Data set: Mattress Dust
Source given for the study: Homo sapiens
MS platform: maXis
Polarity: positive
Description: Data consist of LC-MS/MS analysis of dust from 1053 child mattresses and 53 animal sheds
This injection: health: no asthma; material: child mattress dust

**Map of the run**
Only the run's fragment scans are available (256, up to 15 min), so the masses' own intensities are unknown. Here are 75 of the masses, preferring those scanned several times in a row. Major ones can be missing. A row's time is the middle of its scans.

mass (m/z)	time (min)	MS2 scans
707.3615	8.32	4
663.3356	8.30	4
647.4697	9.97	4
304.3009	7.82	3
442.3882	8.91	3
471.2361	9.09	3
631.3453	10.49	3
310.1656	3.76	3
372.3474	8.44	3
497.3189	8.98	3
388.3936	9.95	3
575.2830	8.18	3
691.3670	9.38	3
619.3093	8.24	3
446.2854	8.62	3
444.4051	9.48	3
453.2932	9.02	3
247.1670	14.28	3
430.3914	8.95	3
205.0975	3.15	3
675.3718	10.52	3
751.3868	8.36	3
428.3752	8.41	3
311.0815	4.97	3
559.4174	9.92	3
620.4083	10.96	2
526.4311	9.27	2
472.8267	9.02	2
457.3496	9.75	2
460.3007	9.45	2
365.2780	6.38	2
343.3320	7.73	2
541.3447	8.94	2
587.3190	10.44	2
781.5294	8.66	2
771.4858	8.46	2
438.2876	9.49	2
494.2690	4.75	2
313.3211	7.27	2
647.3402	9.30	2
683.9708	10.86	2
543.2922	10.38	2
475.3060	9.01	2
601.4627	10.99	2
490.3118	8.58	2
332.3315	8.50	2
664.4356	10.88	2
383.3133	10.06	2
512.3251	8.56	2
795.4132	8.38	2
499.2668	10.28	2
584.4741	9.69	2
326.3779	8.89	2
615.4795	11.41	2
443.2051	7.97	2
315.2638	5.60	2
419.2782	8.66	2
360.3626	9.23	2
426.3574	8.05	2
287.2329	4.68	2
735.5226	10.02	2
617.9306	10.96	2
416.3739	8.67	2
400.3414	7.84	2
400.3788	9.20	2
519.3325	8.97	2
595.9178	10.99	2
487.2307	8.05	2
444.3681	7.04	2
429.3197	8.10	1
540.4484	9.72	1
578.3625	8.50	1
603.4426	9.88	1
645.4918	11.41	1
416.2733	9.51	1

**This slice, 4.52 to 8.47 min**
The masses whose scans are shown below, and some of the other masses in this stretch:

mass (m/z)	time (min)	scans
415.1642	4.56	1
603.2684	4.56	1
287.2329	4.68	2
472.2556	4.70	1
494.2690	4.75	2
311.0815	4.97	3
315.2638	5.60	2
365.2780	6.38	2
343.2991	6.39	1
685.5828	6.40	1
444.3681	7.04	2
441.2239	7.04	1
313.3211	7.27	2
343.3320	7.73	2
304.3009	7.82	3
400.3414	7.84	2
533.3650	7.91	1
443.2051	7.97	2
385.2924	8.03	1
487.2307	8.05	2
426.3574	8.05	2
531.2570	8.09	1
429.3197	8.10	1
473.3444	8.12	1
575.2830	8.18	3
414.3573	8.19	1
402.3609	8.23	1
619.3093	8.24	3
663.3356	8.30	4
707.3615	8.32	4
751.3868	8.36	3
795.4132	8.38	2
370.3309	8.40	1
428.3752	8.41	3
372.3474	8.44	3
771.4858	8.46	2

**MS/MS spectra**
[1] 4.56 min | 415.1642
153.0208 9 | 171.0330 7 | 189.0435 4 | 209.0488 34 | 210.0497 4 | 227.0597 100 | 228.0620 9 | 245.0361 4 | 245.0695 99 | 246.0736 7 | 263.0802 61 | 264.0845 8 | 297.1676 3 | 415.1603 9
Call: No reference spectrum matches. Tentative formulas, best first: C17H27N4O6S+ 0.10.

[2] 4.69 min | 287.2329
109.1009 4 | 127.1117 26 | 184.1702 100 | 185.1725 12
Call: Likely carboxymethyl-dimethyl-[3-(octanoylamino)propyl]azanium, CCCCCCCC(=O)NCCC[N+](C)(C)CC(=O)[O-] (C15H30N2O3, [M+H]+).
Peak assignments: 184.1702 = C11H22NO+ from *CCCNC(=O)CCCCCCC; 127.1117 = C8H15O+ from *C(=O)CCCCCCC
Chance of each structure for C15H30N2O3 [M+H]+: carboxymethyl-dimethyl-[3-(octanoylamino)propyl]azanium, CCCCCCCC(=O)NCCC[N+](C)(C)CC(=O)[O-], p=82%; not listed, p=18%

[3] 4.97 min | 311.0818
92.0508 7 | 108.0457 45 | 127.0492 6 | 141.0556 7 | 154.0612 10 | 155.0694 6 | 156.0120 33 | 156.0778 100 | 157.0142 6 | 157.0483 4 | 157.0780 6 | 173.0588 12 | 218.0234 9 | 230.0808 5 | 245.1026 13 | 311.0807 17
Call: Likely Sulfadimethoxine, COc1cc(NS(=O)(=O)c2ccc(N)cc2)nc(OC)n1 (C12H14N4O4S, [M+H]+). Likely class: Benzene and substituted derivatives.
Peak assignments: 311.0807 = C12H15N4O4S+ precursor; 245.1026 = C12H13N4O2+ (H2O2S lost); 218.0234 = C6H8N3O4S+ from *S(=O)(=O)Nc1cc(OC)nc(OC)n1; 156.0778 = C6H10N3O2+ from *Nc1cc(OC)nc(OC)n1; 156.0120 = C6H6NO2S+ from *S(=O)(=O)c1ccc(N)cc1; 155.0694 = C8H11O3+ (C4H4N4OS lost); 154.0612 = C6H8N3O2+ from *Nc1cc(OC)nc(OC)n1; 141.0556 = C7H9O3+ (C5H6N4OS lost); 127.0492 = C5H7N2O2+ (C7H8N2O2S lost); 108.0457 = C6H6NO+; 92.0508 = C6H6N+ from *c1ccc(N)cc1
Chance of each structure for C12H14N4O4S [M+H]+: Sulfadimethoxine, COc1cc(NS(=O)(=O)c2ccc(N)cc2)nc(OC)n1, p=78%; sulphamoprine, COc1cc(OC)nc(NS(=O)(=O)c2ccc(N)cc2)n1, p=9%; Sulfadoxine, COc1ncnc(NS(=O)(=O)c2ccc(N)cc2)c1OC, p=5%; not listed, p=8%

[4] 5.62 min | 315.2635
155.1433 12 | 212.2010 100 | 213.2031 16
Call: Tentatively 2-[3-(decanoylamino)propyl-dimethylazaniumyl]acetate, CCCCCCCCCC(=O)NCCC[N+](C)(C)CC(=O)[O-] (C17H34N2O3, [M+H]+).
Peak assignments: 212.2010 = C13H26NO+ (C4H9NO2 lost); 155.1433 = C10H19O+ (C7H16N2O2 lost)
Chance of each structure for C17H34N2O3 [M+H]+: 2-[3-(decanoylamino)propyl-dimethylazaniumyl]acetate, CCCCCCCCCC(=O)NCCC[N+](C)(C)CC(=O)[O-], p=54%; not listed, p=46%

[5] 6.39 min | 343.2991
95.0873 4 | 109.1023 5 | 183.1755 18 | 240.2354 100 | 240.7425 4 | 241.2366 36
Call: Best ion formula, uncertain: C19H39N2O3+. This ion alone may not settle the call. Some main peaks are unassigned, so the spectrum may be mixed.

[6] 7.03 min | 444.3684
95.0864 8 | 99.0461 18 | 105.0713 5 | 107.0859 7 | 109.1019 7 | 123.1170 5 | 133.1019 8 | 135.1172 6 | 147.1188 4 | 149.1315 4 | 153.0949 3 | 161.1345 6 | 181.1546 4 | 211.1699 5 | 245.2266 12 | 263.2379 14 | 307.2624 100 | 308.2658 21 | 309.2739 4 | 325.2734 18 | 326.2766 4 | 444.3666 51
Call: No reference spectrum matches. No formula scored well. By mass alone: 135.1172 C10H15+, 109.1019 C8H13+, 95.0864 C7H11+.

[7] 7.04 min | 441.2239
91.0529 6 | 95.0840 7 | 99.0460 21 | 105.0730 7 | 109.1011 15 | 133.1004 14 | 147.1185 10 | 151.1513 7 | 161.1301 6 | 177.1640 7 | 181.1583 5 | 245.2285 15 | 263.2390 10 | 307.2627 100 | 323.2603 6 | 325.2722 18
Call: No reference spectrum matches. Tentative formulas, best first: C22H37N2O3S2+ 0.12.

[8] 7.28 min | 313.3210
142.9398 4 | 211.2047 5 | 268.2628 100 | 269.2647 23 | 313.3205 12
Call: [M+H]+ of C19H40N2O; probably N-[3-(dimethylamino)propyl]tetradecanamide, CCCCCCCCCCCCCC(=O)NCCCN(C)C or a near isomer. Likely class: Fatty Acyls.
Peak assignments: 313.3205 = C19H41N2O+ precursor; 268.2628 = C17H34NO+ (C2H7N lost); 211.2047 = C14H27O+ (C5H14N2 lost)

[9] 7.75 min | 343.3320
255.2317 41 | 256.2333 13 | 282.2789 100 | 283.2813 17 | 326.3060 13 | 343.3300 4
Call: Likely formula C20H42N2O2 ([M+H]+, ion C20H43N2O2+).
Peak assignments: 343.3300 = C20H43N2O2+ precursor; 326.3060 = C20H40NO2+ (NH3 lost); 282.2789 = C18H36NO+ (C2H7NO lost); 255.2317 = C16H31O2+ (C4H12N2 lost)

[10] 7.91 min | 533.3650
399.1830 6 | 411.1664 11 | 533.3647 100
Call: Composition C26H54NaO9+; not identified further. This ion alone may not settle the call.

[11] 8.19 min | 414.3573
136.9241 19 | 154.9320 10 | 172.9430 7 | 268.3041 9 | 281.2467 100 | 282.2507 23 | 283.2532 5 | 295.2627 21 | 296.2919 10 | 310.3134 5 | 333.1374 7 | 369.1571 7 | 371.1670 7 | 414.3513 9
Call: Best ion formula, uncertain: C24H48NO4+.
Peak assignments: 310.3134 = C20H40NO+ (C4H8O3 lost); 296.2919 = C19H38NO+ (C5H10O3 lost); 295.2627 = C19H35O2+ (C5H13NO2 lost); 281.2467 = C18H33O2+ (C6H15NO2 lost)
Chance of each structure for C24H48NO4 [M]+: 2-(3-acetyloxyheptadecanoyloxy)ethyl-trimethylazanium, CCCCCCCCCCCCCCC(CC(=O)OCC[N+](C)(C)C)OC(C)=O, p=13%; CCCCCCCCCCCCCC(CC(=O)OCC[N+](C)(C)C)OC(=O)CC, p=5%; not listed, p=82%

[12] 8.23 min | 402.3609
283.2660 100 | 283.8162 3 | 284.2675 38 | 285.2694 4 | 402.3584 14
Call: Best ion formula, uncertain: C23H48NO4+.
Peak assignments: 402.3584 = C23H48NO4+ precursor; 283.2660 = C18H35O2+ (C5H13NO2 lost)
Chance of each structure for C23H48NO4 [M]+: 2-hexadecanoyloxyethyl-bis(2-hydroxyethyl)-methylazanium, CCCCCCCCCCCCCCCC(=O)OCC[N+](C)(CCO)CCO, p=47%; not listed, p=53%

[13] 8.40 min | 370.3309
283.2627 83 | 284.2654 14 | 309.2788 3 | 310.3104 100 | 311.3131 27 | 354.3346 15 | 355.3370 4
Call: Likely formula C22H43NO3 ([M+H]+, ion C22H44NO3+).
Peak assignments: 310.3104 = C20H40NO+ (C2H4O2 lost); 283.2627 = C18H35O2+ (C4H9NO lost)
Chance of each structure for C22H43NO3 [M+H]+: 2-(octadecanoylamino)ethyl acetate, CCCCCCCCCCCCCCCCCC(=O)NCCOC(C)=O, p=7%; not listed, p=93%

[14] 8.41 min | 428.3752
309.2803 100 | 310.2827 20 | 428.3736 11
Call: Tentatively CCCCCCCCC=CCCCCCCCC(=O)OCC[N+](C)(CCO)CCO or a related isomer (C25H50NO4, [M]+).
Peak assignments: 428.3736 = C25H50NO4+ precursor; 309.2803 = C20H37O2+ (C5H13NO2 lost)

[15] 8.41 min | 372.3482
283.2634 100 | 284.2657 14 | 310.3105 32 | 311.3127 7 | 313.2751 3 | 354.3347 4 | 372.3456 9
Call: Likely formula C22H45NO3 ([M+H]+, ion C22H46NO3+).
Peak assignments: 372.3456 = C22H46NO3+ precursor; 310.3105 = C20H40NO+ (C2H6O2 lost); 283.2634 = C18H35O2+ (C4H11NO lost)
Chance of each structure for C22H46NO3 [M]+: 2-hexadecanoyloxyethyl-(2-hydroxyethyl)-dimethylazanium, CCCCCCCCCCCCCCCC(=O)OCC[N+](C)(C)CCO, p=11%; not listed, p=89%

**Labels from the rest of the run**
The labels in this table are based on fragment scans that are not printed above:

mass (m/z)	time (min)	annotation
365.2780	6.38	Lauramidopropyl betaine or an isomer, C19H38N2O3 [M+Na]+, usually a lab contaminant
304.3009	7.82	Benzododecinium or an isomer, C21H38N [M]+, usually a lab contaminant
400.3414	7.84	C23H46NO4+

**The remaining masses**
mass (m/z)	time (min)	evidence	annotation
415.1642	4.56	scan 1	no label
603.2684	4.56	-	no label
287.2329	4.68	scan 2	likely carboxymethyl-dimethyl-[3-(octanoylamino)propyl]azanium, C15H30N2O3 [M+H]+, usually a lab contaminant
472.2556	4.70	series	probably an ethoxylated polymer, in a series with steps of C2H4O
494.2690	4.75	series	probably an ethoxylated polymer, in a series with steps of C2H4O
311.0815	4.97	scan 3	likely Sulfadimethoxine, C12H14N4O4S [M+H]+, often an added standard
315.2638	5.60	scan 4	tentatively 2-[3-(decanoylamino)propyl-dimethylazaniumyl]acetate, C17H34N2O3 [M+H]+, usually a lab contaminant
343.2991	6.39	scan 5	tentatively C19H39N2O3+ (the spectrum may be mixed)
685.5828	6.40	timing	probably [2M+H]+ of the molecule that gives 365.2780 (Lauramidopropyl betaine or an isomer), usually a lab contaminant
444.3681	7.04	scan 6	no label
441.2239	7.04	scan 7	no label
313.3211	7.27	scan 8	likely N-[3-(dimethylamino)propyl]tetradecanamide or an isomer, C19H40N2O [M+H]+, usually a lab contaminant
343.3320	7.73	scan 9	probably C20H42N2O2 [M+H]+
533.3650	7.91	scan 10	probably C26H54NaO9+
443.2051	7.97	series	probably an ethoxylated polymer, in a series with steps of C2H4O
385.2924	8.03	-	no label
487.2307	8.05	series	probably an ethoxylated polymer, in a series with steps of C2H4O
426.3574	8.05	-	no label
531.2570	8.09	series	probably an ethoxylated polymer, in a series with steps of C2H4O
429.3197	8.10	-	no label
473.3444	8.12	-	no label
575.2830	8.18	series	probably an ethoxylated polymer, in a series with steps of C2H4O
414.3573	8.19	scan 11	tentatively C24H48NO4+
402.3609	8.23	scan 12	tentatively C23H48NO4+
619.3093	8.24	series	probably an ethoxylated polymer, in a series with steps of C2H4O
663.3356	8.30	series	probably an ethoxylated polymer, in a series with steps of C2H4O
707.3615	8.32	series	probably an ethoxylated polymer, in a series with steps of C2H4O
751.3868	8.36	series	probably an ethoxylated polymer, in a series with steps of C2H4O
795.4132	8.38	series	probably an ethoxylated polymer, in a series with steps of C2H4O
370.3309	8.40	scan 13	probably C22H43NO3 [M+H]+
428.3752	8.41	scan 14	tentatively CCCCCCCCC=CCCCCCCCC(=O)OCC[N+](C)(CCO)CCO or an isomer, C25H50NO4 [M]+, usually a lab contaminant
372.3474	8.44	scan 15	probably C22H45NO3 [M+H]+
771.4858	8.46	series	probably an ethoxylated polymer, in a series with steps of C2H4O

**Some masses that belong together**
- At 6.38 min, 2 masses probably come from one molecule, Lauramidopropyl betaine or an isomer (C19H38N2O3), usually a lab contaminant: 365.2780 [M+Na]+ and 685.5828 [2M+H]+.